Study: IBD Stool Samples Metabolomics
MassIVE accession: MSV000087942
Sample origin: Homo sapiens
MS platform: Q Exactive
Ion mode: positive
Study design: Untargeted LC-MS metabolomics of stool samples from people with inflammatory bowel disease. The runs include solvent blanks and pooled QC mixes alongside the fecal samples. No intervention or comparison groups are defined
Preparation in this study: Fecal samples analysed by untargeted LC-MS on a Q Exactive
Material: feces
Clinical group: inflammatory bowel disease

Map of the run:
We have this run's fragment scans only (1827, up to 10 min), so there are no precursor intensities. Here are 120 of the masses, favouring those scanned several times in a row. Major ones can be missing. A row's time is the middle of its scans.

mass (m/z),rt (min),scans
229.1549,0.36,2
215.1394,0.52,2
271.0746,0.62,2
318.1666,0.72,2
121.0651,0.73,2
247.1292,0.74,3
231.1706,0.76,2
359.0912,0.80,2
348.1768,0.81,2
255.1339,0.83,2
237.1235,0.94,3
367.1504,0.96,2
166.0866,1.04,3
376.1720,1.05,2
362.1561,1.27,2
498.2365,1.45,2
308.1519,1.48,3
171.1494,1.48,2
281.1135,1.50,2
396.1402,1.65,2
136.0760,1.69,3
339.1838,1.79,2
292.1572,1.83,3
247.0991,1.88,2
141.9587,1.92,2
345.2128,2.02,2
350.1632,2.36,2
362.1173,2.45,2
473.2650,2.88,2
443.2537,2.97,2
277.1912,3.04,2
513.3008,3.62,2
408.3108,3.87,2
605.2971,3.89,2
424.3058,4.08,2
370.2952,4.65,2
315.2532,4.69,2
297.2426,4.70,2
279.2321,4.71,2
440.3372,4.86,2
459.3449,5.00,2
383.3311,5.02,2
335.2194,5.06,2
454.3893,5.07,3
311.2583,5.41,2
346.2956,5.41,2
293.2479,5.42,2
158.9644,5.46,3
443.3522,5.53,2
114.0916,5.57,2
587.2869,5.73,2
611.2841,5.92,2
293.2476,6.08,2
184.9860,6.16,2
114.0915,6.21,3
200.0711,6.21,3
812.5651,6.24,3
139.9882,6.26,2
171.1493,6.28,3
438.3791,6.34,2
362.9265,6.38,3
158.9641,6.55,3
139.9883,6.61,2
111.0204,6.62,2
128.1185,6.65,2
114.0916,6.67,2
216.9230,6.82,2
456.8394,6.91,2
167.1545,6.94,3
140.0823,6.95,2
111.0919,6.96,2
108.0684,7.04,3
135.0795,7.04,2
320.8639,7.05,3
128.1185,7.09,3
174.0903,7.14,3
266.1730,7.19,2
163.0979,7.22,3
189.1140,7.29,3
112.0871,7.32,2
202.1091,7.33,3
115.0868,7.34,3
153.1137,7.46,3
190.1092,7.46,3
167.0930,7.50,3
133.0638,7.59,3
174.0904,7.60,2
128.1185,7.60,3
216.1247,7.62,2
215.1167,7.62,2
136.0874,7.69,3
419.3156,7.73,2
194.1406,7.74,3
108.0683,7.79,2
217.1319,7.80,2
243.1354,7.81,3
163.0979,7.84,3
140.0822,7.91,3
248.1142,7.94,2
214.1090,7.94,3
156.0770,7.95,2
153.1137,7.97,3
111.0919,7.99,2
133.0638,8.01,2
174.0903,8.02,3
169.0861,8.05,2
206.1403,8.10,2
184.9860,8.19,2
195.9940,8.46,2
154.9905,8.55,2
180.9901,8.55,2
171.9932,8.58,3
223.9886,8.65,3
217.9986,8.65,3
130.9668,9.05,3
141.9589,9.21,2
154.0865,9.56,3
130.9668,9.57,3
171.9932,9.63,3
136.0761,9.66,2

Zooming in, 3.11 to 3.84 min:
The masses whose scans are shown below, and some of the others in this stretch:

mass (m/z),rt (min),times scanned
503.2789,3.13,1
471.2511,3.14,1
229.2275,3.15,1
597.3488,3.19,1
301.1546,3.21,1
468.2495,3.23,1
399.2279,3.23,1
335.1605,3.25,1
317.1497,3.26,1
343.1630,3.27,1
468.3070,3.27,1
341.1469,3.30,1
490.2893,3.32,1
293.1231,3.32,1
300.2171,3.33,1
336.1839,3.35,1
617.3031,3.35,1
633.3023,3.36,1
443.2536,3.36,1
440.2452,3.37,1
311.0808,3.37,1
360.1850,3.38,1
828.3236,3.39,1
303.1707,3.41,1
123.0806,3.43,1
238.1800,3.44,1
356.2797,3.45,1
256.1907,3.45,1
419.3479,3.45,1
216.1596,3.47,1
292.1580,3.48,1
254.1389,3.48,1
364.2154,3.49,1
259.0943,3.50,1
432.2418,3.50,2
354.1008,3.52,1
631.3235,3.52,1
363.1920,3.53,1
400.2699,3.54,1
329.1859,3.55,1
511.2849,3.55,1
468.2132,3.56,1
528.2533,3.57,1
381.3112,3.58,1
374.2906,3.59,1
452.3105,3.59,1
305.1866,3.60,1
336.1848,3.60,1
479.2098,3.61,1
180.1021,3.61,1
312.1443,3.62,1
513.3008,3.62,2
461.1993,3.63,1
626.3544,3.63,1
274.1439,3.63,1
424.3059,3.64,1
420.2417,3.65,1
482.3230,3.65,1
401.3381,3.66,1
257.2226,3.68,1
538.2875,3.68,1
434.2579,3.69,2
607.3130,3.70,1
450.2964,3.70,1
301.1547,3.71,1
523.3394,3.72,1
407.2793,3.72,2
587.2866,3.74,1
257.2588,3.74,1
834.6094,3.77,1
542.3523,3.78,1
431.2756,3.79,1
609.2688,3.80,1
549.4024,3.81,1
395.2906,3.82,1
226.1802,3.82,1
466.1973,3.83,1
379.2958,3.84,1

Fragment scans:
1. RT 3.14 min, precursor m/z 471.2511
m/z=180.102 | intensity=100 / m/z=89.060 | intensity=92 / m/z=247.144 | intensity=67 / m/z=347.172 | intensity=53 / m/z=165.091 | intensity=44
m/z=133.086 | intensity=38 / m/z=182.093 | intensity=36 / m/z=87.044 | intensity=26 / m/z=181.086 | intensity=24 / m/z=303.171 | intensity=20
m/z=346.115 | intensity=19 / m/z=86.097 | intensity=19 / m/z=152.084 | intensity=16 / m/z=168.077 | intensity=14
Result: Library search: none. No confident formula. Fragments with one fitting formula: 168.077 C7H10N3O2+, 133.086 C6H13O3+, 89.060 C4H9O2+, 87.044 C4H7O2+, 86.097 C5H12N+. Possible markers: 133.086 (polyethylene glycol unit), 89.060 (polyethylene glycol unit), 86.097 (leucine or isoleucine immonium).

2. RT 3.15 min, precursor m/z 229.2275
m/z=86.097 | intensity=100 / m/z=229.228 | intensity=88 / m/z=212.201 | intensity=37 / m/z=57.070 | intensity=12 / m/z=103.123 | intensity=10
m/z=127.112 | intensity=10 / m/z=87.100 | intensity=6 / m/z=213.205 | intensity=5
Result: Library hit: CCCCCCCC(=O)NCCCCCN; C13H28N2O; [M+H]+.
Peak formulas, by exact mass:
57.070 = C4H9+ from *CCCC
86.097 = C5H12N+ from *CCCCCN
103.123 = C5H15N2+ from *NCCCCCN
127.112 = C8H15O+ from *C(=O)CCCCCCC
212.201 = C13H26NO+ (NH3 lost)
229.228 = C13H29N2O+ (precursor)

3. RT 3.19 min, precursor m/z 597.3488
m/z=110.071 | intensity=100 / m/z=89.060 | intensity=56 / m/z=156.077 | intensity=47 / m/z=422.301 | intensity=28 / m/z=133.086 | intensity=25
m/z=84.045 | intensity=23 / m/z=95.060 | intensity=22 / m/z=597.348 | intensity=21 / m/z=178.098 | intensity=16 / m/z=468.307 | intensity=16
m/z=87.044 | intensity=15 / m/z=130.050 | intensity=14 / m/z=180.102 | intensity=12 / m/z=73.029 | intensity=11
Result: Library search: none. Formula candidates: C29H49N4O9+ 0.22. Losses from the precursor: C5H7NO3 to 468.307. Fragments with one fitting formula: 156.077 C6H10N3O2+, 133.086 C6H13O3+, 130.050 C5H8NO3+, 110.071 C5H8N3+, 95.060 C5H7N2+, 89.060 C4H9O2+, 87.044 C4H7O2+, 84.045 C4H6NO+, 73.029 C3H5O2+. Possible markers: 133.086 (polyethylene glycol unit), 110.071 (histidine immonium), 89.060 (polyethylene glycol unit).

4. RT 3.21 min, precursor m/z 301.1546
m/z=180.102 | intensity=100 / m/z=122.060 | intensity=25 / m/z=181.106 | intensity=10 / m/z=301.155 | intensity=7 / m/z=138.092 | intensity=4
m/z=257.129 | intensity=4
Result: Ion formula C17H21N2O3+; adduct and structure open. Estimated probability 0.98.
Peak formulas, by exact mass:
122.060 = C7H8NO+
138.092 = C8H12NO+
180.102 = C10H14NO2+
257.129 = C15H17N2O2+ (C2H4O lost)
301.155 = C17H21N2O3+ (precursor)

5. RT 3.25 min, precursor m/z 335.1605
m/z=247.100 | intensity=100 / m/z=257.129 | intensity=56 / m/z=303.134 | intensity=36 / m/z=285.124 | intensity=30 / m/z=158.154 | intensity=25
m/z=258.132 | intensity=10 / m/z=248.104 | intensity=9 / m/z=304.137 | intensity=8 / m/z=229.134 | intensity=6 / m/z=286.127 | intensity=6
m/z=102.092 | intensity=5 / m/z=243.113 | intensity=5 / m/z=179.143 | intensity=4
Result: Ion formula C17H23N2O5+; adduct and structure open. This ion alone may not settle the call. Estimated probability 0.92.
Peak formulas, by exact mass:
102.092 = C5H12NO+
179.143 = C12H19O+
229.134 = C14H17N2O+
243.113 = C14H15N2O2+ (C3H8O3 lost)
247.100 = C17H13NO+•
257.129 = C15H17N2O2+ (C2H6O3 lost)
285.124 = C16H17N2O3+
303.134 = C16H19N2O4+ (CH4O lost)

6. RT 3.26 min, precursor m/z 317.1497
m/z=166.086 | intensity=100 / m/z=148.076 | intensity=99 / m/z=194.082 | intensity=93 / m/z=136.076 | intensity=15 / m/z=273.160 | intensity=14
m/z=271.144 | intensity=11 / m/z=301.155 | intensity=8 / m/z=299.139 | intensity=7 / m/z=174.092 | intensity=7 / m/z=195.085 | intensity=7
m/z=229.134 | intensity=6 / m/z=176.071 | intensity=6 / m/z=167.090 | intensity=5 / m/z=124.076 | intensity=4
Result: Likely formula C17H20N2O4 ([M+H]+, ion C17H21N2O4+). Estimated probability 0.85.
Ranked candidates for C17H20N2O4 [M+H]+:
Cc1c(C=O)[nH]c(Cc2[nH]c(C=O)c(C)c2CCC(=O)O)c1C (in silico) 13%
Cc1c(C=O)[nH]c(Cc2[nH]c(C=O)c(CCC(=O)O)c2C)c1C (in silico) 3%
other 84%
Peak formulas, by exact mass:
124.076 = C7H10NO+
136.076 = C8H10NO+
148.076 = C9H10NO+
166.086 = C9H12NO2+
174.092 = C11H12NO+
176.071 = C10H10NO2+
194.082 = C10H12NO3+
229.134 = C14H17N2O+ (C3H4O3 lost)
271.144 = C16H19N2O2+ (CH2O2 lost)
273.160 = C16H21N2O2+ (CO2 lost)
299.139 = C17H19N2O3+ (H2O lost)

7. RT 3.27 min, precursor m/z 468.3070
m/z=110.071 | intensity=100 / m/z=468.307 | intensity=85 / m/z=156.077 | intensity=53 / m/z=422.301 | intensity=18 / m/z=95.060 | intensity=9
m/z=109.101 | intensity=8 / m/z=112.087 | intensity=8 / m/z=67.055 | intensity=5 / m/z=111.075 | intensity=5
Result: Likely formula C24H41N3O6 ([M+H]+, ion C24H42N3O6+). Estimated probability 0.95.
Peak formulas, by exact mass:
67.055 = C5H7+
95.060 = C5H7N2+
109.101 = C8H13+
110.071 = C5H8N3+
112.087 = C5H10N3+
156.077 = C6H10N3O2+
422.301 = C23H40N3O4+ (CH2O2 lost)
468.307 = C24H42N3O6+ (precursor)

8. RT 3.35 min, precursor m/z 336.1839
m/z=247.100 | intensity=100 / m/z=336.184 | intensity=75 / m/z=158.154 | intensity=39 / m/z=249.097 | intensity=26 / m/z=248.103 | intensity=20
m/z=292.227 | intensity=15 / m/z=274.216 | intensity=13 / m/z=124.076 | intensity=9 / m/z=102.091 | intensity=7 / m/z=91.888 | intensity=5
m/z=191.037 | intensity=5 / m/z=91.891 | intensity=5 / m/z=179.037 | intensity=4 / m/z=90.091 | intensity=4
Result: C18H26ClN3O, [M+H]+: Hydroxychloroquine or an isomer (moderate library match). CCN(CCO)CCCC(C)Nc1ccnc2cc(Cl)ccc12. (Quinolines and derivatives).
Peak formulas, by exact mass:
90.091 = C4H12NO+
102.091 = C5H12NO+
158.154 = C9H20NO+
179.037 = C9H8ClN2+
191.037 = C10H8ClN2+
247.100 = C14H16ClN2+ (C4H11NO lost)
336.184 = C18H27ClN3O+ (precursor)

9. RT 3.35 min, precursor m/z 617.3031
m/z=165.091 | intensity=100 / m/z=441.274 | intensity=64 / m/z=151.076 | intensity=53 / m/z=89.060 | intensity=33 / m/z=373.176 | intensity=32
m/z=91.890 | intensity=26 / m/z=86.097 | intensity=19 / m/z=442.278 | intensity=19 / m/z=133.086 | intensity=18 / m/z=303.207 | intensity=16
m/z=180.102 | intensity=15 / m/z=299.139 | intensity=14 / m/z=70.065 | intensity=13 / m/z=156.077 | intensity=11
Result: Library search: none. No confident formula. Fragments with one fitting formula: 156.077 C6H10N3O2+, 133.086 C6H13O3+, 89.060 C4H9O2+, 86.097 C5H12N+, 70.065 C4H8N+. Possible markers: 133.086 (polyethylene glycol unit), 89.060 (polyethylene glycol unit), 86.097 (leucine or isoleucine immonium).

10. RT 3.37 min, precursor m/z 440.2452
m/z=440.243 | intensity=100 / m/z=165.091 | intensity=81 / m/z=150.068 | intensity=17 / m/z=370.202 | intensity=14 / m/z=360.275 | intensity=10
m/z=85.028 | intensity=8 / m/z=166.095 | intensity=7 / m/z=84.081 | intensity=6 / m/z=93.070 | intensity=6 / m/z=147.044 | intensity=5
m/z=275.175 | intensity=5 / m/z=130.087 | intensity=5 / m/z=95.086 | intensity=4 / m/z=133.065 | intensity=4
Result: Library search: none. No confident formula. Fragments with one fitting formula: 130.087 C6H12NO2+, 95.086 C7H11+, 93.070 C7H9+, 85.028 C4H5O2+, 84.081 C5H10N+.

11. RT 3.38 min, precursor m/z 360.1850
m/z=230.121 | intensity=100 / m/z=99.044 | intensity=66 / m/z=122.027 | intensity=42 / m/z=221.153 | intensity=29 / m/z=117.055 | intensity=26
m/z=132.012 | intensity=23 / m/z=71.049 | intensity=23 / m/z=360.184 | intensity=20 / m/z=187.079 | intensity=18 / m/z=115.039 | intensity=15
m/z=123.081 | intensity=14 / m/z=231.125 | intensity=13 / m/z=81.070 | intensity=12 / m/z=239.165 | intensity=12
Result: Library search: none. Formula candidates: C17H30NO5S+ 0.73. Top candidate: [M+H]+ of C17H29NO5S. Under C17H30NO5S+: peaks explained: 239.165 C14H23O3+, 230.121 C11H20NO2S+, 221.153 C14H21O2+, 187.079 C9H15O2S+, 132.012 C4H6NO2S+, 123.081 C8H11O+, 122.027 C3H8NO2S+, 117.055 C5H9O3+, 115.039 C5H7O3+, 99.044 C5H7O2+, 81.070 C6H9+, 71.049 C4H7O+.

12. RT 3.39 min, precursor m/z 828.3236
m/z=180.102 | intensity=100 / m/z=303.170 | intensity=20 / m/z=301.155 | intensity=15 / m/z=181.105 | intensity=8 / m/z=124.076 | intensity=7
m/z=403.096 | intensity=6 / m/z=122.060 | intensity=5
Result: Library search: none. No confident formula. Fragments with one fitting formula: 124.076 C7H10NO+, 122.060 C7H8NO+.

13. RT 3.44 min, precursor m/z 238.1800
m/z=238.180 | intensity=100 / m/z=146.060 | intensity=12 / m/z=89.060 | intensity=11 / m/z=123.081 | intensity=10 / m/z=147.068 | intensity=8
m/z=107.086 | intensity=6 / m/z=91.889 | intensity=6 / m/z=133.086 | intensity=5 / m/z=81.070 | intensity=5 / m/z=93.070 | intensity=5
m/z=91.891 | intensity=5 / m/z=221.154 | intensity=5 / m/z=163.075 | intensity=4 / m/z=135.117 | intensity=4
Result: Best ion formula, uncertain: C14H24NO2+. Estimated probability 0.52.
Peak formulas, by exact mass:
81.070 = C6H9+
93.070 = C7H9+
107.086 = C8H11+
123.081 = C8H11O+
135.117 = C10H15+
221.154 = C14H21O2+ (NH3 lost)
238.180 = C14H24NO2+ (precursor)

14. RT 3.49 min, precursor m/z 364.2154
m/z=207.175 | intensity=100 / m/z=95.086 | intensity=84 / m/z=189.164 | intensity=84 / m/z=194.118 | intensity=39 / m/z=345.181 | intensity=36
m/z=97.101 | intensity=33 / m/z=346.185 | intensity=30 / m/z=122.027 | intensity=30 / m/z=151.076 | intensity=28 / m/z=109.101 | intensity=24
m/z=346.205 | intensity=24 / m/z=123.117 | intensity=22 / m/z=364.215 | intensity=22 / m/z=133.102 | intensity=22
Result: Likely formula C17H33NO5S ([M+H]+, ion C17H34NO5S+). Estimated probability 0.92. Likely class: Carboxylic acids and derivatives.
Peak formulas, by exact mass:
95.086 = C7H11+
97.101 = C7H13+
109.101 = C8H13+
122.027 = C3H8NO2S+
123.117 = C9H15+
133.102 = C10H13+
151.076 = C9H11O2+
189.164 = C14H21+
194.118 = C11H16NO2+
207.175 = C14H23O+
346.205 = C17H32NO4S+ (H2O lost)
364.215 = C17H34NO5S+ (precursor)

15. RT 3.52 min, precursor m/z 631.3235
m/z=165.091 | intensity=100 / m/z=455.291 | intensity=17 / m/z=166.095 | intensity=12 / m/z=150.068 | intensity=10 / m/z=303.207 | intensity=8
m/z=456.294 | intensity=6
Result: Best ion formula, uncertain: C33H47N2O10+. Estimated probability 0.59.
Ranked candidates for C33H46N2O10 [M+H]+:
COC(=O)C1OC(N(CCCC(C#N)(c2ccc(OC)c(OC)c2)C(C)C)CCc2ccc(OC)c(OC)c2)C(O)C(O)C1O (in silico) 11%
other 89%
Peak formulas, by exact mass:
165.091 = C10H13O2+
303.207 = C18H27N2O2+
455.291 = C27H39N2O4+

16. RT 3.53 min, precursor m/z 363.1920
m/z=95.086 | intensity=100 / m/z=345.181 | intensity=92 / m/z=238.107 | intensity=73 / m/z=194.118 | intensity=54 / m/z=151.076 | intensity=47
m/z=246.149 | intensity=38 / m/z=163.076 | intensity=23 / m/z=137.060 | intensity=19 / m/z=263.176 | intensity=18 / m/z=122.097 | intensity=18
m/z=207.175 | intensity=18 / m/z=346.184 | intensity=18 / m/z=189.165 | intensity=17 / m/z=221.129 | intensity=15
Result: Best ion formula, uncertain: C19H27N2O5+. Estimated probability 0.76.
Peak formulas, by exact mass:
95.086 = C7H11+
122.097 = C8H12N+
137.060 = C8H9O2+
151.076 = C9H11O2+
163.076 = C10H11O2+
189.165 = C14H21+
194.118 = C11H16NO2+
207.175 = C14H23O+
221.129 = C12H17N2O2+
238.107 = C12H16NO4+
246.149 = C15H20NO2+
263.176 = C15H23N2O2+
345.181 = C19H25N2O4+ (H2O lost)

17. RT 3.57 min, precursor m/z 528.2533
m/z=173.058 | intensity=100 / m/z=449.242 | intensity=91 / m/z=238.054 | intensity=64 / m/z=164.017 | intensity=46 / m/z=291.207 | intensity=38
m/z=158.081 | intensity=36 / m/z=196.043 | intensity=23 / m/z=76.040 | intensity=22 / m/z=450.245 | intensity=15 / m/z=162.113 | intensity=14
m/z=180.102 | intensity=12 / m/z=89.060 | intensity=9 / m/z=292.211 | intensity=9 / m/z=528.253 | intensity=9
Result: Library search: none. No confident formula. Fragments with one fitting formula: 162.113 C7H16NO3+, 158.081 C7H12NO3+, 89.060 C4H9O2+, 76.040 C2H6NO2+.

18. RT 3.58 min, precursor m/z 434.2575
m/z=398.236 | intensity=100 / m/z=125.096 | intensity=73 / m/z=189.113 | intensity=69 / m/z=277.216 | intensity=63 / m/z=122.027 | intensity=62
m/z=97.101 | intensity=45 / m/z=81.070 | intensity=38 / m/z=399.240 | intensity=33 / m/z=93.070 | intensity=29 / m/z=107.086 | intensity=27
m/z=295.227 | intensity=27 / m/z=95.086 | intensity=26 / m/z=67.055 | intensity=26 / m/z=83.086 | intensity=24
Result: Likely formula C21H39NO6S ([M+H]+, ion C21H40NO6S+). Estimated probability 0.94.
Peak formulas, by exact mass:
67.055 = C5H7+
81.070 = C6H9+
83.086 = C6H11+
93.070 = C7H9+
95.086 = C7H11+
97.101 = C7H13+
107.086 = C8H11+
122.027 = C3H8NO2S+
125.096 = C8H13O+
189.113 = C9H17O4+
277.216 = C18H29O2+
295.227 = C18H31O3+
398.236 = C21H36NO4S+ (2 H2O lost)

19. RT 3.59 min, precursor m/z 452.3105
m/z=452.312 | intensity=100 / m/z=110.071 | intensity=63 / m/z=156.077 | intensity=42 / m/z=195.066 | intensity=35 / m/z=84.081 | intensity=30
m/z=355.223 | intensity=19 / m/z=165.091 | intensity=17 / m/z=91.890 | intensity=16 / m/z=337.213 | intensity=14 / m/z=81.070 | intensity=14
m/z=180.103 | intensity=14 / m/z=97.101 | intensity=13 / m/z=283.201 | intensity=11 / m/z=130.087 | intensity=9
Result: Best ion formula, uncertain: C24H42N3O5+. This scan alone may not settle the call. Estimated probability 0.62.
Ranked candidates for C24H41N3O5 [M+H]+:
O=C(O)CCCCCCCCCCCCCCCCC(=O)NC(Cc1cnc[nH]1)C(=O)O (in silico) 6%
O=C(CCCCCCCC1OC1CCCCCCCCO)NC(Cc1cnc[nH]1)C(=O)O (in silico) 4%
other 90%
Peak formulas, by exact mass:
81.070 = C6H9+
84.081 = C5H10N+
97.101 = C7H13+
110.071 = C5H8N3+
130.087 = C6H12NO2+
156.077 = C6H10N3O2+
165.091 = C10H13O2+
180.103 = C10H14NO2+
195.066 = C10H11O4+
283.201 = C15H27N2O3+
337.213 = C18H29N2O4+
355.223 = C18H31N2O5+ (C6H11N lost)
452.312 = C24H42N3O5+ (precursor)

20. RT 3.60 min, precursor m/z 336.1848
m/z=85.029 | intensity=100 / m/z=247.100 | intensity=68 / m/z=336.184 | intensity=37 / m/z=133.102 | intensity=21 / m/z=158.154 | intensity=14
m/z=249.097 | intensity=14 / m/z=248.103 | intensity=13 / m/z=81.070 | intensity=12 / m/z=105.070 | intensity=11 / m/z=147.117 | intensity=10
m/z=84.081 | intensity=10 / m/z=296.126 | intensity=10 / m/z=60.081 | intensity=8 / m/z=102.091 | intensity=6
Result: Ion formula C18H27ClN3O+; adduct and structure open. Estimated probability 1.00. Likely class: Quinolines and derivatives.
Peak formulas, by exact mass:
60.081 = C3H10N+
81.070 = C6H9+
84.081 = C5H10N+
102.091 = C5H12NO+
105.070 = C8H9+
133.102 = C10H13+
147.117 = C11H15+
158.154 = C9H20NO+
247.100 = C14H16ClN2+ (C4H11NO lost)
336.184 = C18H27ClN3O+ (precursor)

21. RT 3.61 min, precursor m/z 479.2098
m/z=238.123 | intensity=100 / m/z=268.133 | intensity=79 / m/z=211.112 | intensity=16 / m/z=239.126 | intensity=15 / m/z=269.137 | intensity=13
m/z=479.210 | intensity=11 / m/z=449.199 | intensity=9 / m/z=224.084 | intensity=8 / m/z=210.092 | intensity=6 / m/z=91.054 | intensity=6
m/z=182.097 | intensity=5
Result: Likely formula C28H31ClN2O3 ([M+H]+, ion C28H32ClN2O3+). Estimated probability 0.99. Likely class: Benzene and substituted derivatives.
Peak formulas, by exact mass:
91.054 = C7H7+
182.097 = C13H12N+
210.092 = C14H12NO+
211.112 = C15H15O+
224.084 = C12H15ClNO+
238.123 = C16H16NO+
268.133 = C17H18NO2+
449.199 = C27H30ClN2O2+ (CH2O lost)
479.210 = C28H32ClN2O3+ (precursor)

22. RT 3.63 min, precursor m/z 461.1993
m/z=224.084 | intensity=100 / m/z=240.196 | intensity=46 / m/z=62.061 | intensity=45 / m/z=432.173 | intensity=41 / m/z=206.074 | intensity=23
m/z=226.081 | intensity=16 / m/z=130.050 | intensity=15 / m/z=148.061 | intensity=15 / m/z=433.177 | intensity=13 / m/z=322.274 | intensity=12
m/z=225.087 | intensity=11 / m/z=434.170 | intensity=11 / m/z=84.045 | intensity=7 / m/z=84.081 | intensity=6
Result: Ion formula C28H30ClN2O2+; adduct and structure open. This ion alone may not settle the call. Estimated probability 0.93.
Peak formulas, by exact mass:
62.061 = C2H8NO+
84.045 = C4H6NO+
84.081 = C5H10N+
206.074 = C12H13ClN+
224.084 = C12H15ClNO+
432.173 = C27H27ClNO2+ (CH3N lost)

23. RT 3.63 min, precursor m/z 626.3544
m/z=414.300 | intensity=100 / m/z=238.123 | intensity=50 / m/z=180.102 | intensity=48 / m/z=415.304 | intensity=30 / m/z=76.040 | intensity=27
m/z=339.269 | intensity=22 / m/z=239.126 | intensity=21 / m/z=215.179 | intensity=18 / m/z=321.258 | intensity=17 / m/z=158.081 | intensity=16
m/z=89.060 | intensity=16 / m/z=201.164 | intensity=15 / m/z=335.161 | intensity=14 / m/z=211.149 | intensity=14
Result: Best ion formula, uncertain: C32H52NO11+. Estimated probability 0.61. Likely class: Steroids and steroid derivatives.
Ranked candidates for C32H51NO11 [M+H]+:
Glycochenodeoxycholic acid 3-glucuronide, CC(CCC(=O)NCC(=O)O)C1CCC2C3C(O)CC4CC(OC5OC(C(=O)O)C(O)C(O)C5O)CCC4(C)C3CCC12C 18%
CC(CCC(=O)NCC(=O)O)C1CCC2C3CCC4CC(OC5OC(C(=O)O)C(O)C(O)C5O)CCC4(C)C3CC(O)C12C (in silico) 6%
other 76%
Peak formulas, by exact mass:
76.040 = C2H6NO2+
89.060 = C4H9O2+
158.081 = C7H12NO3+
180.102 = C10H14NO2+
201.164 = C15H21+
211.149 = C16H19+
215.179 = C16H23+
238.123 = C16H16NO+
321.258 = C24H33+
339.269 = C24H35O+
414.300 = C26H40NO3+

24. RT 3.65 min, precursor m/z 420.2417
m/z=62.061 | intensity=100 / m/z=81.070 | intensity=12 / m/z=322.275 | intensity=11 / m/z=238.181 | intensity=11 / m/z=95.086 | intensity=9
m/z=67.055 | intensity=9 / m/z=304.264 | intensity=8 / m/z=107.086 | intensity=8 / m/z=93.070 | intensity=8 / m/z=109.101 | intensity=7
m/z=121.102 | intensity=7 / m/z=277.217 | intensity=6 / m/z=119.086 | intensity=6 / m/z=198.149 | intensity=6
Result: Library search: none. Formula candidates: C20H38NO6S+ 0.85; C23H35ClN3O2+ 0.15. Top candidate: [M+H]+ of C20H37NO6S. Under C20H38NO6S+: peaks explained: 322.275 C20H36NO2+, 277.217 C18H29O2+, 238.181 C14H24NO2+, 198.149 C11H20NO2+, 121.102 C9H13+, 119.086 C9H11+, 109.101 C8H13+, 107.086 C8H11+, 95.086 C7H11+, 93.070 C7H9+, 81.070 C6H9+, 67.055 C5H7+, 62.061 C2H8NO+.

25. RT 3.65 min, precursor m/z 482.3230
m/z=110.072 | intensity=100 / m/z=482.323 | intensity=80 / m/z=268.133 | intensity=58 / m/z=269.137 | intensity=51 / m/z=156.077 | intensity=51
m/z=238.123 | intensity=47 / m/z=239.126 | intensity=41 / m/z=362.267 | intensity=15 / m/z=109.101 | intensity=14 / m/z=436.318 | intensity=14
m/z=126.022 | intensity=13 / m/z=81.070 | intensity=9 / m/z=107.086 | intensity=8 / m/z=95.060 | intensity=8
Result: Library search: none. Formula candidates: C25H44N3O6+ 0.62. Top candidate: [M+H]+ of C25H43N3O6. Under C25H44N3O6+: peaks explained: 436.318 C24H42N3O4+, 238.123 C16H16NO+, 156.077 C6H10N3O2+, 110.072 C5H8N3+, 109.101 C8H13+, 107.086 C8H11+, 95.060 C5H7N2+, 81.070 C6H9+. Losses from the precursor: CH2O2 to 436.318.

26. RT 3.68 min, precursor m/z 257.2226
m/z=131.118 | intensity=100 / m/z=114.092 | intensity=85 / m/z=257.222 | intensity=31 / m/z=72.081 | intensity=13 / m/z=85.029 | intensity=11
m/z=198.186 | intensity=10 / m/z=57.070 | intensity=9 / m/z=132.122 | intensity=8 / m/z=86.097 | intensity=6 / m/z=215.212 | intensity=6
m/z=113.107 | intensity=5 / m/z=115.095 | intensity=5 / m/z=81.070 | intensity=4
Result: Likely formula C14H28N2O2 ([M+H]+, ion C14H29N2O2+). Estimated probability 0.97. Likely class: Carboxylic acids and derivatives.
Ranked candidates for C14H28N2O2 [M+H]+:
CCCCCCCC(=O)NCCCCNC(C)=O (in silico) 22%
other 78%
Peak formulas, by exact mass:
57.070 = C4H9+
72.081 = C4H10N+
81.070 = C6H9+
85.029 = C4H5O2+
86.097 = C5H12N+
113.107 = C6H13N2+
114.092 = C6H12NO+
131.118 = C6H15N2O+
198.186 = C12H24NO+ (C2H5NO lost)
215.212 = C12H27N2O+ (C2H2O lost)
257.222 = C14H29N2O2+ (precursor)

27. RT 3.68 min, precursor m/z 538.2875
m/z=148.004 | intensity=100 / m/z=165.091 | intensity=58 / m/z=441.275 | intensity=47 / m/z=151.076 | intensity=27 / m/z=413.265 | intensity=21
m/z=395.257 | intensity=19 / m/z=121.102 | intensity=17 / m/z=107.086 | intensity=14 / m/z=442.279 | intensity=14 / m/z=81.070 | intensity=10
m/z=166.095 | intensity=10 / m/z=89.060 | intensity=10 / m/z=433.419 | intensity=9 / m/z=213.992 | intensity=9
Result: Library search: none. No confident formula. Fragments with one fitting formula: 121.102 C9H13+, 107.086 C8H11+, 89.060 C4H9O2+, 81.070 C6H9+.

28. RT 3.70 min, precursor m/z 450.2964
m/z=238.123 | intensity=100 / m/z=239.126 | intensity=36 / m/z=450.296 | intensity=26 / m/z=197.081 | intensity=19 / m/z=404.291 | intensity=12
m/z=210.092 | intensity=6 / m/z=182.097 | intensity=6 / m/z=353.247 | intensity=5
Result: Best ion formula, uncertain: C24H40N3O5+. Estimated probability 0.54.
Peak formulas, by exact mass:
182.097 = C13H12N+
197.081 = C10H13O4+
210.092 = C14H12NO+
238.123 = C16H16NO+
404.291 = C23H38N3O3+ (CH2O2 lost)
450.296 = C24H40N3O5+ (precursor)

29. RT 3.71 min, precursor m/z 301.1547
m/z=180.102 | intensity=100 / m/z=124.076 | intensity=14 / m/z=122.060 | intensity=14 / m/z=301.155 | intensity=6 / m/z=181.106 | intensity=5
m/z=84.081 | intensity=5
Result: Ion formula C17H21N2O3+; adduct and structure open. May be an in-source fragment. Estimated probability 0.98.
Peak formulas, by exact mass:
84.081 = C5H10N+
122.060 = C7H8NO+
124.076 = C7H10NO+
180.102 = C10H14NO2+
301.155 = C17H21N2O3+ (precursor)

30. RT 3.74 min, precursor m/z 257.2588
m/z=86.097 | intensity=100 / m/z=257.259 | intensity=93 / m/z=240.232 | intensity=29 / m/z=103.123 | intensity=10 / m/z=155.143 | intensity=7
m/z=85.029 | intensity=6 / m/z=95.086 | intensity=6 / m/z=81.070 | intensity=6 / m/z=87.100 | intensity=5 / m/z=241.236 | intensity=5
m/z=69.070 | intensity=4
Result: [M+H]+ of C15H32N2O; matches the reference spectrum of C(CCCCCCCC)C(=O)NCCCCCN.
Peak formulas, by exact mass:
69.070 = C5H9+
81.070 = C6H9+
86.097 = C5H12N+ from *CCCCCN
95.086 = C7H11+
103.123 = C5H15N2+ from *NCCCCCN
155.143 = C10H19O+ from *C(=O)CCCCCCCCC
240.232 = C15H30NO+ (NH3 lost)
257.259 = C15H33N2O+ (precursor)

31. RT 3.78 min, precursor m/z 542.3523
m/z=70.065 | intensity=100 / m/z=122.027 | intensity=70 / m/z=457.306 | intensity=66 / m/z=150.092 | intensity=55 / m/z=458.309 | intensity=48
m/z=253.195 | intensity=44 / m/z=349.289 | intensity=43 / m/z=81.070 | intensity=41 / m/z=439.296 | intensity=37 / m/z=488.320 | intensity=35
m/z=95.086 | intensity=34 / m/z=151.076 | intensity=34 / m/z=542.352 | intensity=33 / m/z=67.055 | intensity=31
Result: Best ion formula, uncertain: C29H52NO6S+. Estimated probability 0.55.
Peak formulas, by exact mass:
67.055 = C5H7+
70.065 = C4H8N+
81.070 = C6H9+
95.086 = C7H11+
122.027 = C3H8NO2S+
150.092 = C9H12NO+
151.076 = C9H11O2+
253.195 = C19H25+
349.289 = C26H37+
458.309 = C28H44NO2S+
488.320 = C29H46NO3S+ (3 H2O lost)
542.352 = C29H52NO6S+ (precursor)

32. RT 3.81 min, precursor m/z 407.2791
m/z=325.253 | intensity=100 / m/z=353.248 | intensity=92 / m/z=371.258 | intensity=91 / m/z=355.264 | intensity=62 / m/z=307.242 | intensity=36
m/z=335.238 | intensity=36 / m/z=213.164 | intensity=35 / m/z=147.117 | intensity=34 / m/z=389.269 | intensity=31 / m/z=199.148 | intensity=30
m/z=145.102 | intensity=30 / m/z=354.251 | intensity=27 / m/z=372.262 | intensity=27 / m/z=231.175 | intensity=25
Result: 3-alpha-7-beta-12-keto, C24H38O5, [M+H]+, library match (level 2). SMILES CC(CCC(=O)O)C1CCC2C3C(O)CC4CC(O)CCC4(C)C3CC(=O)C12C. Compound class: Steroids and steroid derivatives.
Peak formulas, by exact mass:
145.102 = C11H13+
147.117 = C11H15+
199.148 = C15H19+
213.164 = C16H21+
231.175 = C16H23O+
307.242 = C23H31+
325.253 = C23H33O+
335.238 = C24H31O+
353.248 = C24H33O2+ (3 H2O lost)
371.258 = C24H35O3+ (2 H2O lost)
389.269 = C24H37O4+ (H2O lost)

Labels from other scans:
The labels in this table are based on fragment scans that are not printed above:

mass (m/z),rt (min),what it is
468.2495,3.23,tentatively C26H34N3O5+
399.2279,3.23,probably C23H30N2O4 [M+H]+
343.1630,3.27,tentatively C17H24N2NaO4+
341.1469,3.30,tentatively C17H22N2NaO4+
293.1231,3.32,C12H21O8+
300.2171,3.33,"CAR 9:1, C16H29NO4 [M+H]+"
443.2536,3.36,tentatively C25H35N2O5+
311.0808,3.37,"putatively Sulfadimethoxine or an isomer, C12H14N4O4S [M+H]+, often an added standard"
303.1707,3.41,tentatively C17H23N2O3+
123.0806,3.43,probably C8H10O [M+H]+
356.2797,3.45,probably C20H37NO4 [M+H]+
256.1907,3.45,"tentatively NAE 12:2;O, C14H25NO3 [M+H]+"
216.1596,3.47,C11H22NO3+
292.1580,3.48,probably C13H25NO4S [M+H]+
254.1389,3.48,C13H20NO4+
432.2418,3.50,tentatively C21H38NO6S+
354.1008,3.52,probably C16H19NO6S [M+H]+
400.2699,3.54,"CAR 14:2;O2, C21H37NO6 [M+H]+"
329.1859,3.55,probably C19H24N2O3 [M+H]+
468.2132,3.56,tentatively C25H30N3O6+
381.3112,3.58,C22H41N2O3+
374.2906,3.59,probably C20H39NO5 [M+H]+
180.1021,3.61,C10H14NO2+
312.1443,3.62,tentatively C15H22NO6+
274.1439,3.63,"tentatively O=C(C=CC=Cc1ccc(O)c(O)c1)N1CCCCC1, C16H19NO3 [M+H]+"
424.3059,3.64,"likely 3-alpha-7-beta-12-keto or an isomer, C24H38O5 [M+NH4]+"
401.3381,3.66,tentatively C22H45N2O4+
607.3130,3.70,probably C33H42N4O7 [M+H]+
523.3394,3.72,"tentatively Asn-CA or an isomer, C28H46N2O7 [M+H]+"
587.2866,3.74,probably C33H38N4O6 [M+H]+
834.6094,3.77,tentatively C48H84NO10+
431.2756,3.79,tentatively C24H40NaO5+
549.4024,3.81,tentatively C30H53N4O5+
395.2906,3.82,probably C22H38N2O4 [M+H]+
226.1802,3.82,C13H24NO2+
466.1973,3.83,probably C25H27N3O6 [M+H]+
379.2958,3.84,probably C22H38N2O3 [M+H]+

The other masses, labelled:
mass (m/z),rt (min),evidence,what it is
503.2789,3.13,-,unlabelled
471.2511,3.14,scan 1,unlabelled
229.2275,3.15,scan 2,"putatively CCCCCCCC(=O)NCCCCCN, C13H28N2O [M+H]+"
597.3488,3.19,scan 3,unlabelled
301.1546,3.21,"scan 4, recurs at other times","C17H21N2O3+ (perhaps background, or a peak's tail)"
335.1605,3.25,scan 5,probably C17H23N2O5+
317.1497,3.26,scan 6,probably C17H20N2O4 [M+H]+
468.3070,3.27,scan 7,probably C24H41N3O6 [M+H]+
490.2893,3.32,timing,probably [M+Na]+ of the molecule that gives 468.3070 (C24H41N3O6)
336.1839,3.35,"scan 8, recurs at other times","tentatively Hydroxychloroquine or an isomer, C18H26ClN3O [M+H]+ (perhaps background, or a peak's tail)"
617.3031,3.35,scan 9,unlabelled
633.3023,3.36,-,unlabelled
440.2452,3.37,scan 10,unlabelled
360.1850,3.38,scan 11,unlabelled
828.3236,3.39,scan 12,unlabelled
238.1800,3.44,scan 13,tentatively C14H24NO2+
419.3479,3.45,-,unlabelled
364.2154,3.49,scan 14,probably C17H33NO5S [M+H]+
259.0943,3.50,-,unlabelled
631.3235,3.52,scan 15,tentatively C33H47N2O10+
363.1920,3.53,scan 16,tentatively C19H27N2O5+
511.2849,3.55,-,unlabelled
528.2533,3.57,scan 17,unlabelled
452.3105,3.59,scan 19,tentatively C24H42N3O5+
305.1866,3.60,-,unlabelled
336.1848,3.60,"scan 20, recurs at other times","C18H27ClN3O+ (perhaps background, or a peak's tail)"
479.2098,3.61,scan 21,probably C28H31ClN2O3 [M+H]+
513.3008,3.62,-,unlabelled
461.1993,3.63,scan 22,probably C28H30ClN2O2+
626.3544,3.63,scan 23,tentatively C32H52NO11+
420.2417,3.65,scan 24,unlabelled
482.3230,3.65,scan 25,unlabelled
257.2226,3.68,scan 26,probably C14H28N2O2 [M+H]+
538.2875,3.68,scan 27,unlabelled
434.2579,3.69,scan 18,probably C21H39NO6S [M+H]+
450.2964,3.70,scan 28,tentatively C24H40N3O5+
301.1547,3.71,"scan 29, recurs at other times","C17H21N2O3+ (perhaps background, or a peak's tail)"
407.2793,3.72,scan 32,"putatively 3-alpha-7-beta-12-keto, C24H38O5 [M+H]+"
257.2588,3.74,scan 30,"putatively CCCCCCCCCC(=O)NCCCCCN, C15H32N2O [M+H]+"
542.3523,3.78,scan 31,tentatively C29H52NO6S+
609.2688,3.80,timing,probably [M+Na]+ of the molecule that gives 587.2866 (C33H38N4O6)

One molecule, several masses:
- At 3.27 min, 2 masses probably come from one molecule, C24H41N3O6: 468.3070 [M+H]+ and 490.2893 [M+Na]+.
- At 3.74 min, 2 masses probably come from one molecule, C33H38N4O6: 587.2866 [M+H]+ and 609.2688 [M+Na]+.